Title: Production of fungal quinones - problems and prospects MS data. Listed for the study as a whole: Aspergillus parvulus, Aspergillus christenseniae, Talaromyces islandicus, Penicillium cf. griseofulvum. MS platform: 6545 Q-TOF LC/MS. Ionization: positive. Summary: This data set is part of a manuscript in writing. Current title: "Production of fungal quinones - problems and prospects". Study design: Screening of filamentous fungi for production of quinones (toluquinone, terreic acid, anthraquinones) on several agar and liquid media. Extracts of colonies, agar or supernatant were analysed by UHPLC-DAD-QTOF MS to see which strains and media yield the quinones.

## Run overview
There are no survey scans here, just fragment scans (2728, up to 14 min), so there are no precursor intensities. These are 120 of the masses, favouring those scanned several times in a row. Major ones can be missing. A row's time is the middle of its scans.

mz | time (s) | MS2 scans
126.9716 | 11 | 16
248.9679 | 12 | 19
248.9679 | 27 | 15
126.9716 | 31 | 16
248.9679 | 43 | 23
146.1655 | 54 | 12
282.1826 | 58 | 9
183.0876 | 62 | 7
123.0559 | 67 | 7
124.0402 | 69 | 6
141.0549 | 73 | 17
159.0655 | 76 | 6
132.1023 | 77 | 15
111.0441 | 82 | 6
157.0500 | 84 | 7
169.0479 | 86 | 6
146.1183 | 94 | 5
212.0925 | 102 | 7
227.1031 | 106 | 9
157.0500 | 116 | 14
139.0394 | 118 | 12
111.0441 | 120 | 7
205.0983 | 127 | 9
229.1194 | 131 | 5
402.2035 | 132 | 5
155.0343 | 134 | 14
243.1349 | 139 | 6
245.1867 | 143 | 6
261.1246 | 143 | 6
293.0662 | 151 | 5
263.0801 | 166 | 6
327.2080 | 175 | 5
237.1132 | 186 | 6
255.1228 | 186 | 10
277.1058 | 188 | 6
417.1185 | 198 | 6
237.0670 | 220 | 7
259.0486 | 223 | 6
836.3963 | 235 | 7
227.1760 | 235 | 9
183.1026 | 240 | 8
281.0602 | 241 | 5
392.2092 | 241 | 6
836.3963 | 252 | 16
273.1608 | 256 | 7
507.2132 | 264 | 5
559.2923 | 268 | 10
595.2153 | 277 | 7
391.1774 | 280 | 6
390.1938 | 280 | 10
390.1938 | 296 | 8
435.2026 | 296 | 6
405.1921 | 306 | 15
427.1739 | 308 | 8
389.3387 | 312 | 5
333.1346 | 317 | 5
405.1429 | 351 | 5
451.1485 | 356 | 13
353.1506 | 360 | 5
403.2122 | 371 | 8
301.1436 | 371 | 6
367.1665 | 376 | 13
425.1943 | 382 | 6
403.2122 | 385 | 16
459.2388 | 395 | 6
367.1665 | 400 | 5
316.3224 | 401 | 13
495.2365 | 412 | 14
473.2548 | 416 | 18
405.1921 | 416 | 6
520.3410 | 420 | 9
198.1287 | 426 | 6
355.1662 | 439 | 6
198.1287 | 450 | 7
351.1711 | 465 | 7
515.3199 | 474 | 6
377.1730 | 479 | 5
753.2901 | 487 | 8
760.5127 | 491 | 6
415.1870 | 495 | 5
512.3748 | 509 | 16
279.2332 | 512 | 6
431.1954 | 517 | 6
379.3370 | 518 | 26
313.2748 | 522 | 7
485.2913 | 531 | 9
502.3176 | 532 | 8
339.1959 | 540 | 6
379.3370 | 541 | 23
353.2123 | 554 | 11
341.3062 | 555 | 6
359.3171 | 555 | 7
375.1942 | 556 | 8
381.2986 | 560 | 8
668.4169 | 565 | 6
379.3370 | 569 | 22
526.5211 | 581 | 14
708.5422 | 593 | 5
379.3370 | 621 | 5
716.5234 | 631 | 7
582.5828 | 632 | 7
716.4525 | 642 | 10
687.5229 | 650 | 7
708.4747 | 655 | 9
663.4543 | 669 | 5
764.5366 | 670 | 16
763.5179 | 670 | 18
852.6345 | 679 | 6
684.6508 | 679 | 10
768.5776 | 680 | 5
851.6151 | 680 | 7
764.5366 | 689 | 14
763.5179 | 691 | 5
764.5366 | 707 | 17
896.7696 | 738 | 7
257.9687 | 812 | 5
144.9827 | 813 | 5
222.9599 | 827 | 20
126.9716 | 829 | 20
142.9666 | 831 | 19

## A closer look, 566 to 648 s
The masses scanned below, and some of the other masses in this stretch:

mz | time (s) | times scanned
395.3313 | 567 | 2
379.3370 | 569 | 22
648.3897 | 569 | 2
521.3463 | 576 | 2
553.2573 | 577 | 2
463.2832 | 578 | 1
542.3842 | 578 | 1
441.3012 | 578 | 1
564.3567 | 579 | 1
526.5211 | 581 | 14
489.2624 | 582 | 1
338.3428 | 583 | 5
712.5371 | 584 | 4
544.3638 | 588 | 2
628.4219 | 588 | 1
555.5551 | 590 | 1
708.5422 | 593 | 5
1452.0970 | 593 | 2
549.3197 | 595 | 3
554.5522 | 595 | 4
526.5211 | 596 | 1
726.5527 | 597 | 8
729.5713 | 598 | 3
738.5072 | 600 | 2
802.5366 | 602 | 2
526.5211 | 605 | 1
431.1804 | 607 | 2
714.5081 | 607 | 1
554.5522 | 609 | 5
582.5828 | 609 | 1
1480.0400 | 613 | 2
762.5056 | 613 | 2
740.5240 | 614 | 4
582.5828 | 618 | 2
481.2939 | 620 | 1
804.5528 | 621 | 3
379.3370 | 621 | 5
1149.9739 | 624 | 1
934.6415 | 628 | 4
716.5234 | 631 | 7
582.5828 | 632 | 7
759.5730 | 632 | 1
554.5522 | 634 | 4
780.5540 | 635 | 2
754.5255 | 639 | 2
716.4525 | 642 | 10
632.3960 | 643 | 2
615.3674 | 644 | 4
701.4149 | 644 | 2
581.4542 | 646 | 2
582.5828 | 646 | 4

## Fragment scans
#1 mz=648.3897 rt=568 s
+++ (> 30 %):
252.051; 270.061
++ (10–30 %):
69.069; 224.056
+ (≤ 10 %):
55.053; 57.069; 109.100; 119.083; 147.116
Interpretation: Small ions: 69.069 C5H9+, 57.069 C4H9+. Tentative formulas, best first: C39H54NO7+, score 0.09.

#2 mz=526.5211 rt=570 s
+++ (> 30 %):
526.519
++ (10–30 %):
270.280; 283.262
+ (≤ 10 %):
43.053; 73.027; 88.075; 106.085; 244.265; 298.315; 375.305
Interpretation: Likely formula C33H67NO3 ([M+H]+, ion C33H68NO3+). Class: Fatty Acyls.
Peak assignments: 526.519 C33H68NO3+ precursor; 283.262 C18H35O2+; 270.280 C17H36NO+; 88.075 C4H10NO+; 73.027 C3H5O2+; 43.053 C3H7+

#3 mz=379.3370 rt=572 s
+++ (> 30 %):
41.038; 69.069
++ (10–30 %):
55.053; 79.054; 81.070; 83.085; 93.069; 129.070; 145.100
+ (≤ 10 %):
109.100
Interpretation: The ion is C28H43+. Class: Steroids and steroid derivatives. This scan alone may not settle the call.
Peak assignments: 145.100 C11H13+; 129.070 C10H9+; 109.100 C8H13+; 93.069 C7H9+; 83.085 C6H11+; 81.070 C6H9+; 79.054 C6H7+; 69.069 C5H9+; 55.053 C4H7+; 41.038 C3H5+
Candidates, with the chance of each: Ergosterol, CC(C)C(C)C=CC(C)C1CCC2C3=CC=C4CC(O)CCC4(C)C3CCC21C as [M+H-H2O]+, p=0.23; CC(C)C(C)C=CC(C)C1CCC2C3C(O)C=C4CC(O)CCC4(C)C3CCC12C as [M+H-2H2O]+, p=0.07; CC1=C(C=CC2=CCCC3(C)C2CCC3C(C)C=CC(C)C(C)C)CC(O)CC1 as [M+H-H2O]+, p=0.04; ergosta-7,22-diene-3beta,6beta-diol, CC(C)C(C)C=CC(C)C1CCC2C3=CC(O)C4CC(O)CCC4(C)C3CCC21C as [M+H-2H2O]+, p=0.03; not listed, p=0.63

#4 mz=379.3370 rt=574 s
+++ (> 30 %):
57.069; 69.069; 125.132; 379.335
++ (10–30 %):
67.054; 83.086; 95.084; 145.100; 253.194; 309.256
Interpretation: Tentatively Ergosterol, CC(C)C(C)C=CC(C)C1CCC2C3=CC=C4CC(O)CCC4(C)C3CCC21C (C28H44O, [M+H-H2O]+). Class: Steroids and steroid derivatives.
Peak assignments: 379.335 C28H43+ precursor; 309.256 C23H33+ (C5H10 lost); 253.194 C19H25+ (C9H18 lost); 145.100 C11H13+; 125.132 C9H17+; 95.084 C7H11+; 83.086 C6H11+; 69.069 C5H9+; 67.054 C5H7+; 57.069 C4H9+
Candidates for C28H44O [M+H-H2O]+, with the chance of each: Ergosterol, CC(C)C(C)C=CC(C)C1CCC2C3=CC=C4CC(O)CCC4(C)C3CCC21C, p=0.69; not listed, p=0.31

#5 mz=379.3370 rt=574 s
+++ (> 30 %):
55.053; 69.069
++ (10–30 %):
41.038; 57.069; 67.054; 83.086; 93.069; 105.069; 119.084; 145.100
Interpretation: The ion is C28H43+. Class: Steroids and steroid derivatives. This scan alone may not settle the call.
Peak assignments: 145.100 C11H13+; 119.084 C9H11+; 105.069 C8H9+; 93.069 C7H9+; 83.086 C6H11+; 69.069 C5H9+; 67.054 C5H7+; 57.069 C4H9+; 55.053 C4H7+; 41.038 C3H5+
Candidates, with the chance of each: Ergosterol, CC(C)C(C)C=CC(C)C1CCC2C3=CC=C4CC(O)CCC4(C)C3CCC21C as [M+H-H2O]+, p=0.23; CC(C)C(C)C=CC(C)C1CCC2C3C(O)C=C4CC(O)CCC4(C)C3CCC12C as [M+H-2H2O]+, p=0.07; CC1=C(C=CC2=CCCC3(C)C2CCC3C(C)C=CC(C)C(C)C)CC(O)CC1 as [M+H-H2O]+, p=0.04; ergosta-7,22-diene-3beta,6beta-diol, CC(C)C(C)C=CC(C)C1CCC2C3=CC(O)C4CC(O)CCC4(C)C3CCC21C as [M+H-2H2O]+, p=0.03; not listed, p=0.63

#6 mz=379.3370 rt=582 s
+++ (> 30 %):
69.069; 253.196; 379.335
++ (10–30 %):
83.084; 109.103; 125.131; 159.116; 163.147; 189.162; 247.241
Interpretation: Ion formula probably C28H43+.
Peak assignments: 379.335 C28H43+ precursor; 247.241 C18H31+ (C10H12 lost); 189.162 C14H21+ (C14H22 lost); 163.147 C12H19+; 159.116 C12H15+; 125.131 C9H17+; 83.084 C6H11+; 69.069 C5H9+

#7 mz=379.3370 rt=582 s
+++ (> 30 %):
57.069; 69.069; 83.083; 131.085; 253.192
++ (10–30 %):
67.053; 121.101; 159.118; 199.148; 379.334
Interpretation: Ion formula probably C28H43+.
Peak assignments: 379.334 C28H43+ precursor; 199.148 C15H19+ (C13H24 lost); 131.085 C10H11+; 121.101 C9H13+; 69.069 C5H9+; 67.053 C5H7+; 57.069 C4H9+

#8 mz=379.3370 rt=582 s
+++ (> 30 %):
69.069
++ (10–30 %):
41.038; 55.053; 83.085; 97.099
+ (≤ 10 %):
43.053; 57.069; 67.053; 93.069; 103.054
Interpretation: The ion is C28H43+. Class: Steroids and steroid derivatives. This scan alone may not settle the call.
Peak assignments: 103.054 C8H7+; 93.069 C7H9+; 83.085 C6H11+; 69.069 C5H9+; 67.053 C5H7+; 57.069 C4H9+; 55.053 C4H7+; 41.038 C3H5+
Candidates, with the chance of each: Ergosterol, CC(C)C(C)C=CC(C)C1CCC2C3=CC=C4CC(O)CCC4(C)C3CCC21C as [M+H-H2O]+, p=0.23; CC(C)C(C)C=CC(C)C1CCC2C3C(O)C=C4CC(O)CCC4(C)C3CCC12C as [M+H-2H2O]+, p=0.07; CC1=C(C=CC2=CCCC3(C)C2CCC3C(C)C=CC(C)C(C)C)CC(O)CC1 as [M+H-H2O]+, p=0.04; ergosta-7,22-diene-3beta,6beta-diol, CC(C)C(C)C=CC(C)C1CCC2C3=CC(O)C4CC(O)CCC4(C)C3CCC21C as [M+H-2H2O]+, p=0.03; not listed, p=0.63

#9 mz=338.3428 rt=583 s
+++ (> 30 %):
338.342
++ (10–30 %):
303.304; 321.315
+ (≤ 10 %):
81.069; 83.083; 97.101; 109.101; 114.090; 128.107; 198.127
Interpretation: A weak lead: FA 22:1 amide, C22H43NO, [M+H]+.
Peak assignments: 338.342 C22H44NO+ precursor; 321.315 C22H41O+ (NH3 lost); 303.304 C22H39+ (H2O + NH3 lost); 128.107 C7H14NO+; 114.090 C6H12NO+; 109.101 C8H13+; 97.101 C7H13+; 81.069 C6H9+

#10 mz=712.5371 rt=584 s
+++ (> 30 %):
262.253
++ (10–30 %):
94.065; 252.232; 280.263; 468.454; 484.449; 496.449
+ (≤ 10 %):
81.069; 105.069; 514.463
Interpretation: Likely the lipid HexCer 34:3;O3 (C40H73NO9, [M+H]+).
Peak assignments: 514.463 C34H60NO2+ (C6H14O7 lost); 484.449 C33H58NO+; 468.454 C33H58N+; 280.263 C18H34NO+; 262.253 C18H32N+; 252.232 C16H30NO+; 105.069 C8H9+; 94.065 C6H8N+; 81.069 C6H9+

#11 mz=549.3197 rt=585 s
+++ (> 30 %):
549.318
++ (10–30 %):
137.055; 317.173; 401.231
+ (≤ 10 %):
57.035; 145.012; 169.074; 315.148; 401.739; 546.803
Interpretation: Ion formula probably C32H46NaO6+. Another ion of the same compound would help confirm this.
Peak assignments: 549.318 C32H46NaO6+ precursor; 145.012 C5H5O5+

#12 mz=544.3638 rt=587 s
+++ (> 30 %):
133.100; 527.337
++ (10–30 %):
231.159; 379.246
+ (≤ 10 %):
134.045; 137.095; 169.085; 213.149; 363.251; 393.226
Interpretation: Ion formula probably C32H50NO6+. This scan alone may not settle the call.
Peak assignments: 527.337 C32H47O6+ (NH3 lost); 393.226 C22H33O6+ (C10H17N lost); 379.246 C22H35O5+ (C10H15NO lost); 363.251 C22H35O4+ (C10H15NO2 lost); 231.159 C12H23O4+; 213.149 C12H21O3+; 169.085 C9H13O3+; 137.095 C9H13O+; 133.100 C10H13+

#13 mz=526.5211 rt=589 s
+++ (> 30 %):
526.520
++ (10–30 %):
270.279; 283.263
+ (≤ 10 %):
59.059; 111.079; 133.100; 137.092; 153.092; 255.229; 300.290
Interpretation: Ion formula probably C33H68NO3+.
Peak assignments: 526.520 C33H68NO3+ precursor; 300.290 C18H38NO2+; 283.263 C18H35O2+; 270.279 C17H36NO+; 255.229 C16H31O2+; 133.100 C10H13+; 111.079 C7H11O+
Candidates for C33H67NO3 [M+H]+, with the chance of each: CCCCCCCCCCCCCCCC(=O)OCCN(CCO)CCCCCCCCCCCCC (in silico), p=0.13; not listed, p=0.87

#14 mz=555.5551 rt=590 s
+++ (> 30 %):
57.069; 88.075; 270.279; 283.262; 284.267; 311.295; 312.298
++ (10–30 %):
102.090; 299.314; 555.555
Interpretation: Ion formula probably C35H72NO3+. What was isolated is the M+1 isotope of that ion.

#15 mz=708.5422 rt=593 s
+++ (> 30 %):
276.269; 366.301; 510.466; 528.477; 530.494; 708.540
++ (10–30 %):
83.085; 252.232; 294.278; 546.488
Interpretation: A weak lead: HexCer 35:4;O2, C41H73NO8, [M+H]+.
Peak assignments: 708.540 C41H74NO8+ precursor; 546.488 C35H64NO3+ (C6H10O5 lost); 530.494 C35H64NO2+ (C6H10O6 lost); 528.477 C35H62NO2+ (C6H12O6 lost); 510.466 C35H60NO+ (C6H14O7 lost); 366.301 C22H40NO3+; 294.278 C19H36NO+; 276.269 C19H34N+; 252.232 C16H30NO+; 83.085 C6H11+

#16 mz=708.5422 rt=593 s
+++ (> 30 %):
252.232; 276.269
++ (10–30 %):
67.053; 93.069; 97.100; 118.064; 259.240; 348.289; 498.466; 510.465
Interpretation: A weak lead: HexCer 35:4;O2, C41H73NO8, [M+H]+.
Peak assignments: 510.465 C35H60NO+ (C6H14O7 lost); 498.466 C34H60NO+; 348.289 C22H38NO2+; 276.269 C19H34N+; 259.240 C19H31+; 252.232 C16H30NO+; 118.064 C8H8N+; 97.100 C7H13+; 93.069 C7H9+; 67.053 C5H7+

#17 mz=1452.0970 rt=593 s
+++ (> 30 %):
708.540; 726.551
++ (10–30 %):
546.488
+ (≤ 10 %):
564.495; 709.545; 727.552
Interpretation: The ion is C82H151N2O18+. Another ion of the same compound would help confirm this. Some main peaks are unassigned, so the spectrum may be mixed.

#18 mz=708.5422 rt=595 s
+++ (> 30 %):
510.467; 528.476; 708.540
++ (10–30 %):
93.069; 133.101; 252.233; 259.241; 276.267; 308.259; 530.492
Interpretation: A weak lead: HexCer 35:4;O2, C41H73NO8, [M+H]+.
Peak assignments: 708.540 C41H74NO8+ precursor; 530.492 C35H64NO2+ (C6H10O6 lost); 528.476 C35H62NO2+ (C6H12O6 lost); 510.467 C35H60NO+ (C6H14O7 lost); 308.259 C19H34NO2+; 276.267 C19H34N+; 259.241 C19H31+; 252.233 C16H30NO+; 133.101 C10H13+; 93.069 C7H9+

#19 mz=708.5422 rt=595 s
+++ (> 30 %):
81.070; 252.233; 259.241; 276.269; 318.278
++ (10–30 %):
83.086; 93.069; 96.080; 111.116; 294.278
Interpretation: Ion formula probably C41H74NO8+.
Peak assignments: 318.278 C21H36NO+; 294.278 C19H36NO+; 276.269 C19H34N+; 259.241 C19H31+; 111.116 C8H15+; 96.080 C6H10N+; 93.069 C7H9+; 83.086 C6H11+; 81.070 C6H9+

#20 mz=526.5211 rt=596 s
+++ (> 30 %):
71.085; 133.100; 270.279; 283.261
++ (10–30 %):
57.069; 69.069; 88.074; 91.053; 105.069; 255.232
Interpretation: Ion formula probably C33H68NO3+.
Peak assignments: 283.261 C18H35O2+; 270.279 C17H36NO+; 255.232 C16H31O2+; 133.100 C10H13+; 105.069 C8H9+; 88.074 C4H10NO+; 71.085 C5H11+; 69.069 C5H9+; 57.069 C4H9+
Candidates for C33H67NO3 [M+H]+, with the chance of each: CCCCCCCCCCCCCCCC(=O)OCCN(CCO)CCCCCCCCCCCCC (in silico), p=0.13; not listed, p=0.87

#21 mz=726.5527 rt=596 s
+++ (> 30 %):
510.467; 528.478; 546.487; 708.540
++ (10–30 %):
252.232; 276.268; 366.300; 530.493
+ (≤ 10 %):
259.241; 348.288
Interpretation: Likely the lipid HexCer 35:3;O3 (C41H75NO9, [M+H]+).
Peak assignments: 708.540 C41H74NO8+ (H2O lost); 546.487 C35H64NO3+ (C6H12O6 lost); 530.493 C35H64NO2+ (C6H12O7 lost); 528.478 C35H62NO2+ (C6H14O7 lost); 366.300 C22H40NO3+; 348.288 C22H38NO2+; 276.268 C19H34N+; 259.241 C19H31+; 252.232 C16H30NO+

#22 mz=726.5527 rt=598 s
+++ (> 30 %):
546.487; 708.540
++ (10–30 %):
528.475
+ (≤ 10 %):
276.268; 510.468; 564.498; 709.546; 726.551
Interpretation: Likely the lipid HexCer 35:3;O3 (C41H75NO9, [M+H]+).
Peak assignments: 726.551 C41H76NO9+ precursor; 708.540 C41H74NO8+ (H2O lost); 564.498 C35H66NO4+ (C6H10O5 lost); 546.487 C35H64NO3+ (C6H12O6 lost); 528.475 C35H62NO2+ (C6H14O7 lost)

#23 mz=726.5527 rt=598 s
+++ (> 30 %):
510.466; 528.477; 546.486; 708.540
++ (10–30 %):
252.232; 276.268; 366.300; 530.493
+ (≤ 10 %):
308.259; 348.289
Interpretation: Likely the lipid HexCer 35:3;O3 (C41H75NO9, [M+H]+).
Peak assignments: 708.540 C41H74NO8+ (H2O lost); 546.486 C35H64NO3+ (C6H12O6 lost); 530.493 C35H64NO2+ (C6H12O7 lost); 528.477 C35H62NO2+ (C6H14O7 lost); 366.300 C22H40NO3+; 348.289 C22H38NO2+; 308.259 C19H34NO2+; 276.268 C19H34N+; 252.232 C16H30NO+

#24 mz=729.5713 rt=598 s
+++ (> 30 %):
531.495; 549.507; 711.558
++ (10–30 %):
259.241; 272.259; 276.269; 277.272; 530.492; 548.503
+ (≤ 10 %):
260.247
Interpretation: Neutral losses: H2O to 711.558, C6H12O6 to 549.507.

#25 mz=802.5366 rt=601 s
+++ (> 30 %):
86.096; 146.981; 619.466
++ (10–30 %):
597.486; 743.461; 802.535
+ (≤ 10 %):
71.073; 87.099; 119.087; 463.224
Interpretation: Likely formula C44H78NO8P ([M+Na]+, ion C44H78NNaO8P+). Class: Glycerophospholipids.
Peak assignments: 802.535 C44H78NNaO8P+ precursor; 743.461 C41H69NaO8P+ (C3H9N lost); 463.224 C25H36O6P+; 146.981 C2H5NaO4P+; 86.096 C5H12N+

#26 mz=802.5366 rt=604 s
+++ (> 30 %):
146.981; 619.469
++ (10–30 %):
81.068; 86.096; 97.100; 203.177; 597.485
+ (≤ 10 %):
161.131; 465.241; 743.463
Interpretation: Likely the lipid PC 36:5 (C44H78NO8P, [M+Na]+).
Peak assignments: 743.463 C41H69NaO8P+ (C3H9N lost); 161.131 C12H17+; 146.981 C2H5NaO4P+; 86.096 C5H12N+; 81.068 C6H9+

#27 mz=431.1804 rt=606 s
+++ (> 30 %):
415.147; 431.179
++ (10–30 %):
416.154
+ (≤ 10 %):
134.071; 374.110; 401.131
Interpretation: Tentatively CC(C)(C)c1ccc2oc(-c3ccc(-c4nc5cc(C(C)(C)C)ccc5o4)s3)nc2c1 (C26H26N2O2S, [M+H]+). Class: Benzoxazoles.
Peak assignments: 431.179 C26H27N2O2S+ precursor; 415.147 C25H23N2O2S+ (CH4 lost); 401.131 C24H21N2O2S+ (C2H6 lost)
Candidates for C26H26N2O2S [M+H]+, with the chance of each: CC(C)(C)c1ccc2oc(-c3ccc(-c4nc5cc(C(C)(C)C)ccc5o4)s3)nc2c1, p=0.58; CC1(C)CCN2CCC(C)(C)c3c2c1cc1cc(-c2nc4ccccc4s2)c(=O)oc31, p=0.05; not listed, p=0.37

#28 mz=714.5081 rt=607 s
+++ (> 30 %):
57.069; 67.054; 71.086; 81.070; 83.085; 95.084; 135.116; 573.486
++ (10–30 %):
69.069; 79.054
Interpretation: The ion is C39H73NO8P+. Class: Glycerophospholipids.
Peak assignments: 573.486 C37H65O4+ (C2H8NO4P lost); 135.116 C10H15+; 95.084 C7H11+; 83.085 C6H11+; 81.070 C6H9+; 79.054 C6H7+; 71.086 C5H11+; 69.069 C5H9+; 67.054 C5H7+; 57.069 C4H9+

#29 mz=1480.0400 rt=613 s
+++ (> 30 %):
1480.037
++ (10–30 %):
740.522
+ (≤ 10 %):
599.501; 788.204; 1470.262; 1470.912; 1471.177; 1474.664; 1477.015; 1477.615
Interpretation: The ion is C82H149N2O16P2+. Another ion of the same compound would help confirm this.

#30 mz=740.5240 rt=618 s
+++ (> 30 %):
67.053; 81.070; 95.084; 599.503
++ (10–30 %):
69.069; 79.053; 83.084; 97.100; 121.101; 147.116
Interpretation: Level 3: PE 36:4 | C41H74NO8P | [M+H]+. Only the total of carbons and double bonds is known.
Peak assignments: 599.503 C39H67O4+ (C2H8NO4P lost); 147.116 C11H15+; 121.101 C9H13+; 97.100 C7H13+; 95.084 C7H11+; 83.084 C6H11+; 81.070 C6H9+; 79.053 C6H7+; 69.069 C5H9+; 67.053 C5H7+

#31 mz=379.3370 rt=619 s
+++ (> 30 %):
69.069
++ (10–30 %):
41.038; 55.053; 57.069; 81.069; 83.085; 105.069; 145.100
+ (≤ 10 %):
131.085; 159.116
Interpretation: The ion is C28H43+. This scan alone may not settle the call.
Peak assignments: 159.116 C12H15+; 145.100 C11H13+; 131.085 C10H11+; 105.069 C8H9+; 83.085 C6H11+; 81.069 C6H9+; 69.069 C5H9+; 57.069 C4H9+; 55.053 C4H7+; 41.038 C3H5+
Candidates, with the chance of each: Ergosterol, CC(C)C(C)C=CC(C)C1CCC2C3=CC=C4CC(O)CCC4(C)C3CCC21C as [M+H-H2O]+, p=0.23; CC(C)C(C)C=CC(C)C1CCC2C3C(O)C=C4CC(O)CCC4(C)C3CCC12C as [M+H-2H2O]+, p=0.07; CC1=C(C=CC2=CCCC3(C)C2CCC3C(C)C=CC(C)C(C)C)CC(O)CC1 as [M+H-H2O]+, p=0.04; ergosta-7,22-diene-3beta,6beta-diol, CC(C)C(C)C=CC(C)C1CCC2C3=CC(O)C4CC(O)CCC4(C)C3CCC21C as [M+H-2H2O]+, p=0.03; not listed, p=0.63

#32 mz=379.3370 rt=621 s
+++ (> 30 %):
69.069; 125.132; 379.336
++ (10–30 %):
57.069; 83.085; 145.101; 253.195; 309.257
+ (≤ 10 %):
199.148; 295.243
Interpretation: Likely Ergosterol, CC(C)C(C)C=CC(C)C1CCC2C3=CC=C4CC(O)CCC4(C)C3CCC21C (C28H44O, [M+H-H2O]+). Class: Steroids and steroid derivatives.
Peak assignments: 379.336 C28H43+ precursor; 309.257 C23H33+ (C5H10 lost); 295.243 C22H31+ (C6H12 lost); 253.195 C19H25+ (C9H18 lost); 199.148 C15H19+ (C13H24 lost); 145.101 C11H13+; 125.132 C9H17+ from *C(C)C=CC(C)C(C)C; 83.085 C6H11+; 69.069 C5H9+; 57.069 C4H9+
Candidates for C28H44O [M+H-H2O]+, with the chance of each: Ergosterol, CC(C)C(C)C=CC(C)C1CCC2C3=CC=C4CC(O)CCC4(C)C3CCC21C, p=0.70; not listed, p=0.30

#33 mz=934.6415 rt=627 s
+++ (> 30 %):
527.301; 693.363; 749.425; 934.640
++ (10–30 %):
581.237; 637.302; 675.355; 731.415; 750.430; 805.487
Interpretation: Ion formula probably C56H88NO10+. This scan alone may not settle the call.
Peak assignments: 934.640 C56H88NO10+ precursor; 805.487 C48H69O10+ (C8H19N lost); 749.425 C44H61O10+ (C12H27N lost); 693.363 C40H53O10+; 637.302 C36H45O10+; 581.237 C32H37O10+

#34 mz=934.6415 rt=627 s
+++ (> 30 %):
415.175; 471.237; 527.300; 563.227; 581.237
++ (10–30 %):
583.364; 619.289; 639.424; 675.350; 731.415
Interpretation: Likely CC(C)(C)c1cc(CCC(=O)OCC(CO)(COC(=O)CCc2cc(C(C)(C)C)c(O)c(C(C)(C)C)c2)COC(=O)CCc2cc(C(C)(C)C)c(O)c(C(C)(C)C)c2)cc(C(C)(C)C)c1O (C56H84O10, [M+NH4]+).
Peak assignments: 639.424 C39H59O7+; 581.237 C32H37O10+; 527.300 C31H43O7+; 471.237 C27H35O7+; 415.175 C23H27O7+
Candidates for C56H84O10 [M+NH4]+, with the chance of each: CC(C)(C)c1cc(CCC(=O)OCC(CO)(COC(=O)CCc2cc(C(C)(C)C)c(O)c(C(C)(C)C)c2)COC(=O)CCc2cc(C(C)(C)C)c(O)c(C(C)(C)C)c2)cc(C(C)(C)C)c1O, p=0.74; not listed, p=0.26

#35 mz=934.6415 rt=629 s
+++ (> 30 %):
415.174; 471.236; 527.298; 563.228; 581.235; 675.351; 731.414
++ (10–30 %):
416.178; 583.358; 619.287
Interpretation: Tentatively CC(C)(C)c1cc(CCC(=O)OCC(CO)(COC(=O)CCc2cc(C(C)(C)C)c(O)c(C(C)(C)C)c2)COC(=O)CCc2cc(C(C)(C)C)c(O)c(C(C)(C)C)c2)cc(C(C)(C)C)c1O (C56H84O10, [M+NH4]+).
Peak assignments: 583.358 C35H51O7+; 581.235 C32H37O10+; 527.298 C31H43O7+; 471.236 C27H35O7+; 415.174 C23H27O7+
Candidates for C56H84O10 [M+NH4]+, with the chance of each: CC(C)(C)c1cc(CCC(=O)OCC(CO)(COC(=O)CCc2cc(C(C)(C)C)c(O)c(C(C)(C)C)c2)COC(=O)CCc2cc(C(C)(C)C)c(O)c(C(C)(C)C)c2)cc(C(C)(C)C)c1O, p=0.68; not listed, p=0.32

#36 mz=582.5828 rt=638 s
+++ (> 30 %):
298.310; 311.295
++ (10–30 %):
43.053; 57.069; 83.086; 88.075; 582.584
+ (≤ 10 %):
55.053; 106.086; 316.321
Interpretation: Likely formula C37H75NO3 ([M+H]+, ion C37H76NO3+). Class: Fatty Acyls.
Peak assignments: 582.584 C37H76NO3+ precursor; 316.321 C19H42NO2+; 311.295 C20H39O2+; 298.310 C19H40NO+; 106.086 C4H12NO2+; 88.075 C4H10NO+; 83.086 C6H11+; 57.069 C4H9+; 55.053 C4H7+; 43.053 C3H7+
Candidates for C37H75NO3 [M+H]+, with the chance of each: CCCCCCCCCCCCCCCCCC(=O)OCCN(CCO)CCCCCCCCCCCCCCC (in silico), p=0.13; not listed, p=0.87

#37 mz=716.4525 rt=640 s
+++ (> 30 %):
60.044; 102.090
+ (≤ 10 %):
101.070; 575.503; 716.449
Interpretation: Small ions: 101.070 C4H9N2O+, 60.044 C2H6NO+.

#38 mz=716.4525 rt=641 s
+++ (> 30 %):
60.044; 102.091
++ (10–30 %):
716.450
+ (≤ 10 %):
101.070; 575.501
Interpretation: Small ions: 101.070 C4H9N2O+, 60.044 C2H6NO+.

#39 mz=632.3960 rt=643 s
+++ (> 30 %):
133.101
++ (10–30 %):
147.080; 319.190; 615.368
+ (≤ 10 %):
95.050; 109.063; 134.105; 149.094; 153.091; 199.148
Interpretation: Tentative formulas, best first: C39H54NO6+, score 0.52. Assuming C39H54NO6+: peaks explained: 615.368 C39H51O6+, 319.190 C19H27O4+, 199.148 C15H19+, 153.091 C9H13O2+, 149.094 C10H13O+, 147.080 C10H11O+, 133.101 C10H13+, 109.063 C7H9O+, 95.050 C6H7O+.

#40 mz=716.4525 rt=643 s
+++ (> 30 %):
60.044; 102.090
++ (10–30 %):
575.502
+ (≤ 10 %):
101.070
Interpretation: Small ions: 101.070 C4H9N2O+, 60.044 C2H6NO+.

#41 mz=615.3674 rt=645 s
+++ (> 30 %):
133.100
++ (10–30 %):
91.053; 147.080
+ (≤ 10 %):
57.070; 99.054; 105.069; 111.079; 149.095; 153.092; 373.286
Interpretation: Small ions: 133.100 C10H13+, 105.069 C8H9+.

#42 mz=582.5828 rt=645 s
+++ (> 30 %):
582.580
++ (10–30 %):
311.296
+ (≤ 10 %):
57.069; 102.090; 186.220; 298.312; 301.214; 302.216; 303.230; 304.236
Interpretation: The ion is C37H76NO3+. This scan alone may not settle the call.

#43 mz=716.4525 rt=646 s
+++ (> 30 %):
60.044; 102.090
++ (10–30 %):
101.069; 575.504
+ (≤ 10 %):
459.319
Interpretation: Small ions: 101.069 C4H9N2O+, 60.044 C2H6NO+.

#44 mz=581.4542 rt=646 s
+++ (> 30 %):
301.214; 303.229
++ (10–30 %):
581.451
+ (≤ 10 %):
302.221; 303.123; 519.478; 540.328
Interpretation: Likely formula C36H62O4 ([M+Na]+, ion C36H62NaO4+).
Candidates for C36H62O4 [M+Na]+, with the chance of each: FAHFA 18:2/18:2, CCCCCC=CCC=CCCCCCCCC(=O)OC(C=CCC=CCCCCC)CCCCCCC(=O)O, p=0.26; Ricinoleic acid-C18:3, CCCCCC=CCC=CCC=CCCCCC(=O)OC(CC=CCCCCCCCC(=O)O)CCCCCC, p=0.20; CCCCCC=CCC=CCCCCCCCC(=O)OC(C=CC=CCCCCCCCC(=O)O)CCCCC, p=0.11; CCCCCC=CCC=CCCCCCCCC(=O)OC(CC=CCC=CCCCCCCCC(=O)O)CCC, p=0.04; CCCCCC=CC=CC(CCCCCCCC(=O)O)OC(=O)CCCCCCCC=CCC=CCCCCC, p=0.04; not listed, p=0.35

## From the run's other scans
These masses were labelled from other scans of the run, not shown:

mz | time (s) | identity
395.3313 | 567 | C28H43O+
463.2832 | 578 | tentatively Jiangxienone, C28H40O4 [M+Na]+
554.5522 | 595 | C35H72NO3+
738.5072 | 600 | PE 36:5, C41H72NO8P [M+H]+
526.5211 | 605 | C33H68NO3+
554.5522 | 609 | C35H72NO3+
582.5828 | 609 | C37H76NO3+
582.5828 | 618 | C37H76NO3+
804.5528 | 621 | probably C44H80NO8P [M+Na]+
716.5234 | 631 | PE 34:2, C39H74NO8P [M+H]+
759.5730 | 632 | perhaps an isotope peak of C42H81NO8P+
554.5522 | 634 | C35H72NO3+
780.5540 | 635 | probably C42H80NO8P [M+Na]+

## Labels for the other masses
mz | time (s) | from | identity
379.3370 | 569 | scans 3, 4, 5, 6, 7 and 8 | tentatively Ergosterol, C28H44O [M+H-H2O]+
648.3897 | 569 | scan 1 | unassigned
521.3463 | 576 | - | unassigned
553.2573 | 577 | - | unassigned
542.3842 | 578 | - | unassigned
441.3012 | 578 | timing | probably [M+H]+ of the molecule that gives 463.2832 (tentatively Jiangxienone)
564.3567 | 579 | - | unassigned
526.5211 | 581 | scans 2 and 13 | probably C33H67NO3 [M+H]+
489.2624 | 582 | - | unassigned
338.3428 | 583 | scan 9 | tentatively FA 22:1 amide, C22H43NO [M+H]+, usually a lab contaminant
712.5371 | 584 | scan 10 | likely HexCer 34:3;O3, C40H73NO9 [M+H]+
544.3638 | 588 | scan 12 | tentatively C32H50NO6+
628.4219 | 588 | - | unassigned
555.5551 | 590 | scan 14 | perhaps an isotope peak of C35H72NO3+
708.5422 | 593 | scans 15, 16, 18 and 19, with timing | tentatively HexCer 35:4;O2, C41H73NO8 [M+H]+, though it may just be [M+H-H2O]+ of the molecule that gives 726.5527 (likely HexCer 35:3;O3)
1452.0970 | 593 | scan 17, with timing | probably [2M+H]+ of the molecule that gives 726.5527 (likely HexCer 35:3;O3)
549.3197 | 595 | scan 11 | tentatively C32H46NaO6+
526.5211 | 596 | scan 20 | tentatively C33H68NO3+
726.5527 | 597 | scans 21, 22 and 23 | likely HexCer 35:3;O3, C41H75NO9 [M+H]+
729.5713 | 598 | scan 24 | unassigned
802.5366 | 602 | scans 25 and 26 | likely PC 36:5, C44H78NO8P [M+Na]+
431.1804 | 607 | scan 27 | tentatively CC(C)(C)c1ccc2oc(-c3ccc(-c4nc5cc(C(C)(C)C)ccc5o4)s3)nc2c1, C26H26N2O2S [M+H]+, usually a lab contaminant
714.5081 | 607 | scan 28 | C39H73NO8P+
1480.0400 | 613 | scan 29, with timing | probably [2M+H]+ of the molecule that gives 740.5240 (PE 36:4)
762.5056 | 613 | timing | probably [M+Na]+ of the molecule that gives 740.5240 (PE 36:4)
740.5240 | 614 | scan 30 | PE 36:4, C41H74NO8P [M+H]+
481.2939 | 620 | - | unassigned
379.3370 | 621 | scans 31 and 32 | likely Ergosterol, C28H44O [M+H-H2O]+
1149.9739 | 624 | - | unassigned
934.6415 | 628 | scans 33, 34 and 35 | likely CC(C)(C)c1cc(CCC(=O)OCC(CO)(COC(=O)CCc2cc(C(C)(C)C)c(O)c(C(C)(C)C)c2)COC(=O)CCc2cc(C(C)(C)C)c(O)c(C(C)(C)C)c2)cc(C(C)(C)C)c1O, C56H84O10 [M+NH4]+, usually a lab contaminant
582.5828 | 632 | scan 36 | probably C37H75NO3 [M+H]+
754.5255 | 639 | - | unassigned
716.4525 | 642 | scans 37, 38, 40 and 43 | unassigned
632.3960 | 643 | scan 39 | unassigned
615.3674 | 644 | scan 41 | unassigned
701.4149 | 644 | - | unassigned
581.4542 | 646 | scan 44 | probably C36H62O4 [M+Na]+
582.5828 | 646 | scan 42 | probably C37H76NO3+

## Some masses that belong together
- At 578 s, 2 masses probably come from one molecule, tentatively Jiangxienone (C28H40O4): 463.2832 [M+Na]+ and 441.3012 [M+H]+.
- At 597 s, 2 masses probably come from one molecule, likely HexCer 35:3;O3 (C41H75NO9): 726.5527 [M+H]+ and 1452.0970 [2M+H]+.
- At 614 s, 3 masses probably come from one molecule, PE 36:4 (C41H74NO8P): 740.5240 [M+H]+, 762.5056 [M+Na]+ and 1480.0400 [2M+H]+.